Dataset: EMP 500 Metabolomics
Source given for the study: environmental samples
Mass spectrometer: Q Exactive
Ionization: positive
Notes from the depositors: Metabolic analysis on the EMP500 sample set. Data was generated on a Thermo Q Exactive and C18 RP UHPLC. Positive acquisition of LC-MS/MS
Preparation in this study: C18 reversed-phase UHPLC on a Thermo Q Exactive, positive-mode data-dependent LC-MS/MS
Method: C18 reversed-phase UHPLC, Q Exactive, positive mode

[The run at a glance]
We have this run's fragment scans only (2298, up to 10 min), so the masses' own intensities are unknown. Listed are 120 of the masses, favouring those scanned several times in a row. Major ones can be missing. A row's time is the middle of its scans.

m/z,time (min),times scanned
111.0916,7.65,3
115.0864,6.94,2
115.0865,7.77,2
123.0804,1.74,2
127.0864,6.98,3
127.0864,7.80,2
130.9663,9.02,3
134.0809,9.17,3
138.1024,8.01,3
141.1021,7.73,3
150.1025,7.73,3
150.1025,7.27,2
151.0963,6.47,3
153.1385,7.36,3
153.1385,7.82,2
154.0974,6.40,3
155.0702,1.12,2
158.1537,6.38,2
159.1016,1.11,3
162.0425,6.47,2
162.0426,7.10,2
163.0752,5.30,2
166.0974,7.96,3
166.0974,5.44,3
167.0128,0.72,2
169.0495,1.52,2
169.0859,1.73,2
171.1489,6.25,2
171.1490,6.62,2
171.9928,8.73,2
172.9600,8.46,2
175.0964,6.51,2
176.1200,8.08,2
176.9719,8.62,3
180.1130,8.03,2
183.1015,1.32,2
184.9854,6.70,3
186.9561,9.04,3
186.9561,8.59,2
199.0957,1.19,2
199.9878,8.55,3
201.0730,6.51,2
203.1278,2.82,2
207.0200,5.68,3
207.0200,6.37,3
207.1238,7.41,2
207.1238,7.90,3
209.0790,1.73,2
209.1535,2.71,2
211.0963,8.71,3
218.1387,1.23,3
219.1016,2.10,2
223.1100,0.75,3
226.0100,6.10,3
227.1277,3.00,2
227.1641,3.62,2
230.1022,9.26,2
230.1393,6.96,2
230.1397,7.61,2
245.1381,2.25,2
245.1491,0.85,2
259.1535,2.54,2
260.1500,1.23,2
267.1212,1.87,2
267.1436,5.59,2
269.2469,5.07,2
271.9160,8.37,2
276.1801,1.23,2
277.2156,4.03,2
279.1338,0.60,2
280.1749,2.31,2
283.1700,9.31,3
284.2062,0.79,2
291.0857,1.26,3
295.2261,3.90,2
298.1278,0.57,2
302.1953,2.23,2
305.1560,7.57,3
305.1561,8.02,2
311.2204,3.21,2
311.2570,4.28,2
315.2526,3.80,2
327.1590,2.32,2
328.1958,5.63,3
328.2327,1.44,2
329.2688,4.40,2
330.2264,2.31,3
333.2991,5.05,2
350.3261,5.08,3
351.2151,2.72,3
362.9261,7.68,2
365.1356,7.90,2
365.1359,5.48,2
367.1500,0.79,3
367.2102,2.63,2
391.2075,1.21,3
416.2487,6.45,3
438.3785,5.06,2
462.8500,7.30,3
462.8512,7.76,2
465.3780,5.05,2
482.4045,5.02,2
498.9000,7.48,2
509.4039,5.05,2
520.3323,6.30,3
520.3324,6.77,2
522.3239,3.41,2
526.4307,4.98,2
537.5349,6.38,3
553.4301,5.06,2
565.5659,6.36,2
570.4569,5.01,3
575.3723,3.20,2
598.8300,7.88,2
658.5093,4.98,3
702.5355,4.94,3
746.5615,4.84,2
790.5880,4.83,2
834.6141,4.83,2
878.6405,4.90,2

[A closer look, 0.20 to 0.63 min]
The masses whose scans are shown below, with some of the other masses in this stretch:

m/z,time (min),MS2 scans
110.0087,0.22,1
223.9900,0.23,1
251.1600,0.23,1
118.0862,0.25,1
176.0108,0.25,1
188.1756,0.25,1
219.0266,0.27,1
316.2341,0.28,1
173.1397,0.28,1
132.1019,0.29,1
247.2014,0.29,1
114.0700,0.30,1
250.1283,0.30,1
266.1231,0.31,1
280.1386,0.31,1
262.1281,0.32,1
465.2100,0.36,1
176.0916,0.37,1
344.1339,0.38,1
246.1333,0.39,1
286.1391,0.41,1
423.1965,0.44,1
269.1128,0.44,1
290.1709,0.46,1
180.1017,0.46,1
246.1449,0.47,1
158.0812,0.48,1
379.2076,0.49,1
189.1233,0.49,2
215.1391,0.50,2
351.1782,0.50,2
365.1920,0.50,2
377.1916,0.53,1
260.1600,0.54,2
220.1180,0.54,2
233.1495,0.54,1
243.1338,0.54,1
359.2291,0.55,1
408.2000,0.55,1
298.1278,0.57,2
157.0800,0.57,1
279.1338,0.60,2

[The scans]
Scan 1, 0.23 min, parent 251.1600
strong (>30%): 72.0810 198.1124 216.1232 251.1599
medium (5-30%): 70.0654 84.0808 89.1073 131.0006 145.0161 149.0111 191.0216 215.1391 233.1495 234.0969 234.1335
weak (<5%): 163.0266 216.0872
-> Likely formula C10H22N2O5 ([M+H]+, ion C10H23N2O5+). Likely class: Organooxygen compounds.
Ranked candidates for C10H22N2O5 [M+H]+:
NCCCCNCC(=O)C(O)C(O)C(O)CO (in silico) (0.05)
NCCCCNC1C(O)OC(CO)C(O)C1O (in silico) (0.04)
NCCCCNCC1(O)OC(CO)C(O)C1O (in silico) (0.04)
NCCCCNC(C=O)C(O)C(O)C(O)CO (in silico) (0.03)
something else (0.84)
Assigned peaks:
m/z 251.1599 C10H23N2O5+ (precursor)
m/z 234.1335 C10H20NO5+ (loss of NH3)
m/z 233.1495 C10H21N2O4+ (loss of H2O)
m/z 216.1232 C10H18NO4+ (loss of H2O + NH3)
m/z 215.1391 C10H19N2O3+ (loss of 2 H2O)
m/z 198.1124 C10H16NO3+ (loss of 2 H2O + NH3)
m/z 89.1073 C4H13N2+
m/z 84.0808 C5H10N+
m/z 72.0810 C4H10N+
m/z 70.0654 C4H8N+

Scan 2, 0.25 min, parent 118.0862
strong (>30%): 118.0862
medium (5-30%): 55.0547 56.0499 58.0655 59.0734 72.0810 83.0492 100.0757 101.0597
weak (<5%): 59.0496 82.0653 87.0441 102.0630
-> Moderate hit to 5-aminopentanoate, OC(=O)CCCCN; C5H11NO2 as [M+H]+. The formula is firmer than the structure. Alternative with the same formula: 3-Amino-2,2-dimethylpropanoic acid (CC(C)(CN)C(=O)O). (Organic acids and derivatives / Carboxylic acids and derivatives).
Assigned peaks:
m/z 118.0862 C5H12NO2+ (precursor)
m/z 101.0597 C5H9O2+ (loss of NH3)
m/z 100.0757 C5H10NO+ (loss of H2O)
m/z 83.0492 C5H7O+ (loss of H2O + NH3)
m/z 82.0653 C5H8N+ (loss of 2 H2O)
m/z 72.0810 C4H10N+ (loss of CH2O2)
m/z 59.0496 C3H7O+ (loss of C2H5NO)
m/z 58.0655 C3H8N+ (loss of C2H4O2)
m/z 56.0499 C3H6N+ (loss of C2H6O2)
m/z 55.0547 C4H7+ (loss of CH5NO2)

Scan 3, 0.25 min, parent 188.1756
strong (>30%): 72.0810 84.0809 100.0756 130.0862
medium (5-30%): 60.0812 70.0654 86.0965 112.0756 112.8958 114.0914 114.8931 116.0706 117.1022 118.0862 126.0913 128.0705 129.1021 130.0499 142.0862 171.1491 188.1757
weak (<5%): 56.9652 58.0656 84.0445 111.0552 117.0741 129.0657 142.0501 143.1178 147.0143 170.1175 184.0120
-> [M+H]+ of N1-Acetylspermidine (C9H21N3O); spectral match. C(CCNC(C)=O)NCCCCN. Compound class: Carboximidic acids and derivatives.
Assigned peaks:
m/z 188.1757 C9H22N3O+ (precursor)
m/z 171.1491 C9H19N2O+ (loss of NH3)
m/z 143.1178 C7H15N2O+ (loss of C2H7N)
m/z 129.1021 C6H13N2O+ (*CNCCCNC(C)=O)
m/z 117.1022 C5H13N2O+ (*NCCCNC(C)=O)
m/z 114.0914 C6H12NO+ (loss of C3H10N2)
m/z 100.0756 C5H10NO+ (*CCCNC(C)=O)
m/z 86.0965 C5H12N+
m/z 84.0809 C5H10N+
m/z 84.0445 C4H6NO+
m/z 72.0810 C4H10N+ (*CCCCN)
m/z 70.0654 C4H8N+
m/z 60.0812 C3H10N+
m/z 58.0656 C3H8N+

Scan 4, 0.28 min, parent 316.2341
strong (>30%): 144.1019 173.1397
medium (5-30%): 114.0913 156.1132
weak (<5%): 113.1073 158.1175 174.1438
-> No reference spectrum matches. Formula: undetermined.

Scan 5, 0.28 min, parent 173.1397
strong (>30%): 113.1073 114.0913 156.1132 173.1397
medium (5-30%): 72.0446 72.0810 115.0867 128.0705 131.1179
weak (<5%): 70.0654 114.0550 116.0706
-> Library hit: Acetylagmatine; C7H16N4O; [M+H]+; CC(=O)NCCCCN=C(N)N.
Assigned peaks:
m/z 173.1397 C7H17N4O+ (precursor)
m/z 156.1132 C7H14N3O+ (loss of NH3)
m/z 131.1179 C6H15N2O+ (loss of CH2N2)
m/z 115.0867 C5H11N2O+ (loss of C2H6N2)
m/z 114.0913 C6H12NO+ (*CCCCNC(C)=O)
m/z 113.1073 C6H13N2+ (loss of CH4N2O)

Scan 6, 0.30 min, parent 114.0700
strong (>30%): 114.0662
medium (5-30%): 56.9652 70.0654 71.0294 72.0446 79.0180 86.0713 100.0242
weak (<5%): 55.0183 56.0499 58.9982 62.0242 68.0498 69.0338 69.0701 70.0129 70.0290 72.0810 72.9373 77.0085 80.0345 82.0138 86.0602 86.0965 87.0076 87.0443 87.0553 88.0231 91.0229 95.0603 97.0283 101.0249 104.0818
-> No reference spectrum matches. Formula: undetermined.

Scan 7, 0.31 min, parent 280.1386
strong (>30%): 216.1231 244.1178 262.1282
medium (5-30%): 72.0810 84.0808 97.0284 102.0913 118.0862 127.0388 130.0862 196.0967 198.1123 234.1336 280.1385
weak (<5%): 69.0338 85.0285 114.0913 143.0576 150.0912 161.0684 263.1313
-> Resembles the [M+H]+ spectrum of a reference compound (CC(C)(C)C(N)C(=O)OCC(=O)C(O)C(O)C(O)CO, m/z 294.1547); the precursor differs by -CH2. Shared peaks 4, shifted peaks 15. Formula C11H21NO7, [M+H]+. The link is tentative.
Assigned peaks:
m/z 280.1385 C11H22NO7+ (precursor)
m/z 262.1282 C11H20NO6+ (loss of H2O)
m/z 244.1178 C11H18NO5+ (loss of 2 H2O)
m/z 234.1336 C10H20NO5+ (loss of CH2O2)
m/z 216.1231 C10H18NO4+ (loss of CH2O2 + H2O)
m/z 198.1123 C10H16NO3+
m/z 196.0967 C10H14NO3+
m/z 150.0912 C9H12NO+
m/z 130.0862 C6H12NO2+
m/z 118.0862 C5H12NO2+
m/z 114.0913 C6H12NO+
m/z 102.0913 C5H12NO+
m/z 97.0284 C5H5O2+
m/z 85.0285 C4H5O2+
m/z 84.0808 C5H10N+
m/z 72.0810 C4H10N+

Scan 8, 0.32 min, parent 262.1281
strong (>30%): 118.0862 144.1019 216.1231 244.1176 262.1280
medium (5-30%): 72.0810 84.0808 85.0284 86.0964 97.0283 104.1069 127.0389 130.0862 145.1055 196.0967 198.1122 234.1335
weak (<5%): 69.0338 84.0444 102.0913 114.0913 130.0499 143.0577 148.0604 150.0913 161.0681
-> Comes out with scan 7, and the two masses fit one molecule, C11H21NO7, as [M+H]+ there and [M+H-H2O]+ here. That would make the ion C11H20NO6+.
Assigned peaks:
m/z 262.1280 C11H20NO6+ (precursor)
m/z 244.1176 C11H18NO5+ (loss of H2O)
m/z 234.1335 C10H20NO5+ (loss of CO)
m/z 216.1231 C10H18NO4+ (loss of CH2O2)
m/z 198.1122 C10H16NO3+ (loss of CH2O2 + H2O)
m/z 196.0967 C10H14NO3+
m/z 150.0913 C9H12NO+
m/z 144.1019 C7H14NO2+
m/z 130.0862 C6H12NO2+
m/z 127.0389 C6H7O3+
m/z 118.0862 C5H12NO2+
m/z 104.1069 C5H14NO+
m/z 102.0913 C5H12NO+
m/z 97.0283 C5H5O2+
m/z 86.0964 C5H12N+
m/z 85.0284 C4H5O2+
m/z 84.0808 C5H10N+
m/z 72.0810 C4H10N+

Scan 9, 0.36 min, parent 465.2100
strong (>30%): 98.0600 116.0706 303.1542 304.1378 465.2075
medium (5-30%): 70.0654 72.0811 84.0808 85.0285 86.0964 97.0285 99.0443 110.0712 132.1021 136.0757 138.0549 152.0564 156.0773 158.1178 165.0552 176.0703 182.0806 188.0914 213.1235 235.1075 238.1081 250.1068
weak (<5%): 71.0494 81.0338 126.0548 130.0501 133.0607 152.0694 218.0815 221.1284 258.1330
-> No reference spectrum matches. Formula: undetermined. By mass alone: 158.1178 C8H16NO2+, 132.1021 C6H14NO2+, 116.0706 C5H10NO2+, 110.0712 C5H8N3+, 99.0443 C5H7O2+, 97.0285 C5H5O2+, 86.0964 C5H12N+, 85.0285 C4H5O2+, 84.0808 C5H10N+, 72.0811 C4H10N+, 70.0654 C4H8N+.

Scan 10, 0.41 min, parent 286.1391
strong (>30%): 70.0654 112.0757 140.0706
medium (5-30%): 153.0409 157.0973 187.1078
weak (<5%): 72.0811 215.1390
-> Likely formula C12H19N3O5 ([M+H]+, ion C12H20N3O5+). Likely class: Carboxylic acids and derivatives.
Ranked candidates for C12H19N3O5 [M+H]+:
CC(=O)N1CCCC1C(=O)NC(CCC(N)=O)C(=O)O (in silico) (0.15)
something else (0.85)
Assigned peaks:
m/z 215.1390 C10H19N2O3+ (loss of C2HNO2)
m/z 187.1078 C8H15N2O3+ (loss of C4H5NO2)
m/z 157.0973 C7H13N2O2+
m/z 140.0706 C7H10NO2+
m/z 112.0757 C6H10NO+
m/z 70.0654 C4H8N+

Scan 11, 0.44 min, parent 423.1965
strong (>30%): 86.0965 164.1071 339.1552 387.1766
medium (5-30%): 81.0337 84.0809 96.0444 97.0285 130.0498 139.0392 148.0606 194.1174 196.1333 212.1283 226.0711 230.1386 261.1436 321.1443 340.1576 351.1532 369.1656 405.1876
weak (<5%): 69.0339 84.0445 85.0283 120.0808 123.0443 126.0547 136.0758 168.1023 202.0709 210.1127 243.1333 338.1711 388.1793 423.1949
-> Likely formula C17H30N2O10 ([M+H]+, ion C17H31N2O10+). Likely class: Carboxylic acids and derivatives.
Ranked candidates for C17H30N2O10 [M+H]+:
N-Fructosyl isoleucylglutamate, CCC(C)C(NCC1(O)OCC(O)C(O)C1O)C(=O)NC(CCC(=O)O)C(=O)O (0.14)
CC(C)CC(NCC(=O)C(O)C(O)C(O)CO)C(=O)NC(CCC(=O)O)C(=O)O (in silico) (0.10)
something else (0.76)
Assigned peaks:
m/z 423.1949 C17H31N2O10+ (precursor)
m/z 405.1876 C17H29N2O9+ (loss of H2O)
m/z 387.1766 C17H27N2O8+ (loss of 2 H2O)
m/z 369.1656 C17H25N2O7+ (loss of 3 H2O)
m/z 339.1552 C16H23N2O6+
m/z 321.1443 C16H21N2O5+
m/z 261.1436 C11H21N2O5+
m/z 243.1333 C11H19N2O4+
m/z 230.1386 C11H20NO4+
m/z 226.0711 C10H12NO5+
m/z 212.1283 C11H18NO3+
m/z 202.0709 C8H12NO5+
m/z 196.1333 C11H18NO2+
m/z 194.1174 C11H16NO2+
m/z 164.1071 C10H14NO+
m/z 148.0606 C5H10NO4+
m/z 139.0392 C7H7O3+
m/z 136.0758 C8H10NO+
m/z 130.0498 C5H8NO3+
m/z 120.0808 C8H10N+
m/z 97.0285 C5H5O2+
m/z 96.0444 C5H6NO+
m/z 86.0965 C5H12N+
m/z 85.0283 C4H5O2+
m/z 84.0809 C5H10N+
m/z 84.0445 C4H6NO+
m/z 81.0337 C5H5O+

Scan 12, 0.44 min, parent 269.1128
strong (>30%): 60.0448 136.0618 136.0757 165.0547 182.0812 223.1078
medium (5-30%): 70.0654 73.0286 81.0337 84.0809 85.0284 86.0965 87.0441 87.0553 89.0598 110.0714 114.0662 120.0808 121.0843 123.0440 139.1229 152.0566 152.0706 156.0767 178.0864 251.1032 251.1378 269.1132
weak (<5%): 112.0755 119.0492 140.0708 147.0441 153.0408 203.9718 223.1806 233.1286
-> Level 3: C12H16N2O5 | [M+H]+ | Ser-Tyr or isomer | NC(CO)C(=O)NC(Cc1ccc(O)cc1)C(=O)O. (Organic acids and derivatives / Carboxylic acids and derivatives).
Assigned peaks:
m/z 269.1132 C12H17N2O5+ (precursor)
m/z 251.1032 C12H15N2O4+ (loss of H2O)
m/z 223.1078 C11H15N2O3+ (loss of CH2O2)
m/z 182.0812 C9H12NO3+ (loss of C3H5NO2)
m/z 178.0864 C10H12NO2+ (loss of C2H5NO3)
m/z 165.0547 C9H9O3+
m/z 147.0441 C9H7O2+
m/z 136.0757 C8H10NO+
m/z 123.0440 C7H7O2+
m/z 119.0492 C8H7O+
m/z 87.0553 C3H7N2O+
m/z 60.0448 C2H6NO+

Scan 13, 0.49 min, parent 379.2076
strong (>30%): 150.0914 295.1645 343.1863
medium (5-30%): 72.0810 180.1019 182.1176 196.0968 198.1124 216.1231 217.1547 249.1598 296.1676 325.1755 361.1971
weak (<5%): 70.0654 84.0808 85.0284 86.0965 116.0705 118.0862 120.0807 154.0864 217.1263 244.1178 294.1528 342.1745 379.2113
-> Likely formula C16H30N2O8 ([M+H]+, ion C16H31N2O8+). Likely class: Carboxylic acids and derivatives.
Ranked candidates for C16H30N2O8 [M+H]+:
CC(C)C(NC(=O)C(NCC(=O)C(O)C(O)C(O)CO)C(C)C)C(=O)O (in silico) (0.12)
CC(C)C(NC(=O)C(NCC1(O)OC(CO)C(O)C1O)C(C)C)C(=O)O (in silico) (0.04)
something else (0.84)
Assigned peaks:
m/z 379.2113 C16H31N2O8+ (precursor)
m/z 361.1971 C16H29N2O7+ (loss of H2O)
m/z 343.1863 C16H27N2O6+ (loss of 2 H2O)
m/z 325.1755 C16H25N2O5+ (loss of 3 H2O)
m/z 295.1645 C15H23N2O4+
m/z 249.1598 C14H21N2O2+
m/z 217.1547 C10H21N2O3+
m/z 216.1231 C10H18NO4+
m/z 198.1124 C10H16NO3+
m/z 196.0968 C10H14NO3+
m/z 182.1176 C10H16NO2+
m/z 180.1019 C10H14NO2+
m/z 150.0914 C9H12NO+
m/z 120.0807 C8H10N+
m/z 72.0810 C4H10N+

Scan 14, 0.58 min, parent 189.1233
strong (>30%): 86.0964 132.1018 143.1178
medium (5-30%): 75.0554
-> Likely formula C8H16N2O3 ([M+H]+, ion C8H17N2O3+). Likely class: Carboxylic acids and derivatives.
Ranked candidates for C8H16N2O3 [M+H]+:
Gly-Ile, CCC(C)C(NC(=O)CN)C(=O)O (0.16)
Gly-Leu, CC(C)CC(NC(=O)CN)C(=O)O (0.12)
something else (0.72)
Assigned peaks:
m/z 143.1178 C7H15N2O+ (loss of CH2O2)
m/z 132.1018 C6H14NO2+ (loss of C2H3NO)
m/z 86.0964 C5H12N+
m/z 75.0554 C2H7N2O+

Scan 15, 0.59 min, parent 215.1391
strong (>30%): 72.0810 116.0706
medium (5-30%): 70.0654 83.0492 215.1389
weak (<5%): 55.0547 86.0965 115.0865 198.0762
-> C10H18N2O3, seen as [M+H]+. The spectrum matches Valylproline, CC(C)C(N)C(=O)N1CCCC1C(=O)O (MSI level 2). Compound class: Organic acids and derivatives > Carboxylic acids and derivatives.
Assigned peaks:
m/z 215.1389 C10H19N2O3+ (precursor)
m/z 116.0706 C5H10NO2+ (*N1CCCC1C(=O)O)
m/z 86.0965 C5H12N+
m/z 72.0810 C4H10N+ valine immonium
m/z 70.0654 C4H8N+ pyrrolinium (proline/pyrrolidine immonium)
m/z 55.0547 C4H7+

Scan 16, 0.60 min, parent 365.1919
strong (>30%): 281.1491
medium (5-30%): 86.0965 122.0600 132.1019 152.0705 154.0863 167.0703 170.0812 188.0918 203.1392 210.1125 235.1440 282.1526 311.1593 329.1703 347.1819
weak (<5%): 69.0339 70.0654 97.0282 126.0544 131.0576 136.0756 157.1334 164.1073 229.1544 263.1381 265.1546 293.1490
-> Likely formula C15H28N2O8 ([M+H]+, ion C15H29N2O8+). Likely class: Carboxylic acids and derivatives.
Assigned peaks:
m/z 347.1819 C15H27N2O7+ (loss of H2O)
m/z 329.1703 C15H25N2O6+ (loss of 2 H2O)
m/z 311.1593 C15H23N2O5+ (loss of 3 H2O)
m/z 293.1490 C15H21N2O4+
m/z 281.1491 C14H21N2O4+
m/z 265.1546 C14H21N2O3+
m/z 263.1381 C14H19N2O3+
m/z 235.1440 C13H19N2O2+
m/z 203.1392 C9H19N2O3+
m/z 188.0918 C8H14NO4+
m/z 170.0812 C8H12NO3+
m/z 167.0703 C9H11O3+
m/z 154.0863 C8H12NO2+
m/z 152.0705 C8H10NO2+
m/z 132.1019 C6H14NO2+
m/z 122.0600 C7H8NO+
m/z 86.0965 C5H12N+

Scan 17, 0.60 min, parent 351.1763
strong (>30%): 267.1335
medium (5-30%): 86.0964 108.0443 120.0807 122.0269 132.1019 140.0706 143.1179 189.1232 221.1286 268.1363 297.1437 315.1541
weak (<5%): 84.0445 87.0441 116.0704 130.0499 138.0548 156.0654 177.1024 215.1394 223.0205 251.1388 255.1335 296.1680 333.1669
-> Likely formula C14H26N2O8 ([M+H]+, ion C14H27N2O8+). Likely class: Carboxylic acids and derivatives.
Assigned peaks:
m/z 315.1541 C14H23N2O6+ (loss of 2 H2O)
m/z 297.1437 C14H21N2O5+ (loss of 3 H2O)
m/z 267.1335 C13H19N2O4+
m/z 251.1388 C13H19N2O3+
m/z 221.1286 C12H17N2O2+
m/z 215.1394 C10H19N2O3+
m/z 189.1232 C8H17N2O3+
m/z 177.1024 C10H13N2O+
m/z 143.1179 C7H15N2O+
m/z 140.0706 C7H10NO2+
m/z 132.1019 C6H14NO2+
m/z 120.0807 C8H10N+
m/z 108.0443 C6H6NO+
m/z 87.0441 C4H7O2+
m/z 86.0964 C5H12N+

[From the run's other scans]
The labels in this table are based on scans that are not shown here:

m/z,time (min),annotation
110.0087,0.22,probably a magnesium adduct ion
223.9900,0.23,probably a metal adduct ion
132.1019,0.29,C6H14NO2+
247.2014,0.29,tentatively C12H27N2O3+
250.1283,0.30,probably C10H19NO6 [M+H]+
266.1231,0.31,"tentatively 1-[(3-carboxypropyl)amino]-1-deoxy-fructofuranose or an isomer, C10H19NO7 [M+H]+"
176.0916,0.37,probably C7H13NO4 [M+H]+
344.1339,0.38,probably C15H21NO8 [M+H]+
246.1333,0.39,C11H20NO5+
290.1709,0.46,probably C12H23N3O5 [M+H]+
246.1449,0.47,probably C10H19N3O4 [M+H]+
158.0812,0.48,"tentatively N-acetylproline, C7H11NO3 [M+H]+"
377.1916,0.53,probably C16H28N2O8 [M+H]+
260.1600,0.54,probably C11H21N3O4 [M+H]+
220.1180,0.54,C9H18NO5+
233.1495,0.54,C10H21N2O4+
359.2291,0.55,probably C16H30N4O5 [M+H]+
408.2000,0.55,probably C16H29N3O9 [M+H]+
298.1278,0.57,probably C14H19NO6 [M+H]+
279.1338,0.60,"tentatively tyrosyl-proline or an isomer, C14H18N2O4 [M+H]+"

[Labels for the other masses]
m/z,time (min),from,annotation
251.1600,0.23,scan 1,probably C10H22N2O5 [M+H]+
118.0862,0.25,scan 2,"tentatively 5-aminopentanoate or an isomer, C5H11NO2 [M+H]+"
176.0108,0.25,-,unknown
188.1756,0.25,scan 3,"putatively N1-Acetylspermidine, C9H21N3O [M+H]+"
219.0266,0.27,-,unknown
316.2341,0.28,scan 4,unknown
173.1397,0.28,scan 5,"putatively Acetylagmatine, C7H16N4O [M+H]+"
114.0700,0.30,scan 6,unknown
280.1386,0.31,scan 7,probably C11H21NO7 [M+H]+
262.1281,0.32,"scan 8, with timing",probably [M+H-H2O]+ of the molecule that gives 280.1386 (C11H21NO7)
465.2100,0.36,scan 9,unknown
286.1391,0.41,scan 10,probably C12H19N3O5 [M+H]+
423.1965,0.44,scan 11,probably C17H30N2O10 [M+H]+
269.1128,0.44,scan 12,"tentatively Ser-Tyr or an isomer, C12H16N2O5 [M+H]+"
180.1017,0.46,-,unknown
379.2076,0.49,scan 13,probably C16H30N2O8 [M+H]+
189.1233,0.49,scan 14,probably C8H16N2O3 [M+H]+
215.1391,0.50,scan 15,"putatively Valylproline, C10H18N2O3 [M+H]+"
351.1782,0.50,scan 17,probably C14H26N2O8 [M+H]+
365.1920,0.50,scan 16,probably C15H28N2O8 [M+H]+
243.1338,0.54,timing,probably [M+H-NH3]+ of the molecule that gives 260.1600 (C11H21N3O4)
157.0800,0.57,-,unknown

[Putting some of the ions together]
- At 0.31 min, 2 masses probably come from one molecule, C11H21NO7: 280.1386 [M+H]+ and 262.1281 [M+H-H2O]+.
- At 0.54 min, 2 masses probably come from one molecule, C11H21N3O4: 260.1600 [M+H]+ and 243.1338 [M+H-NH3]+.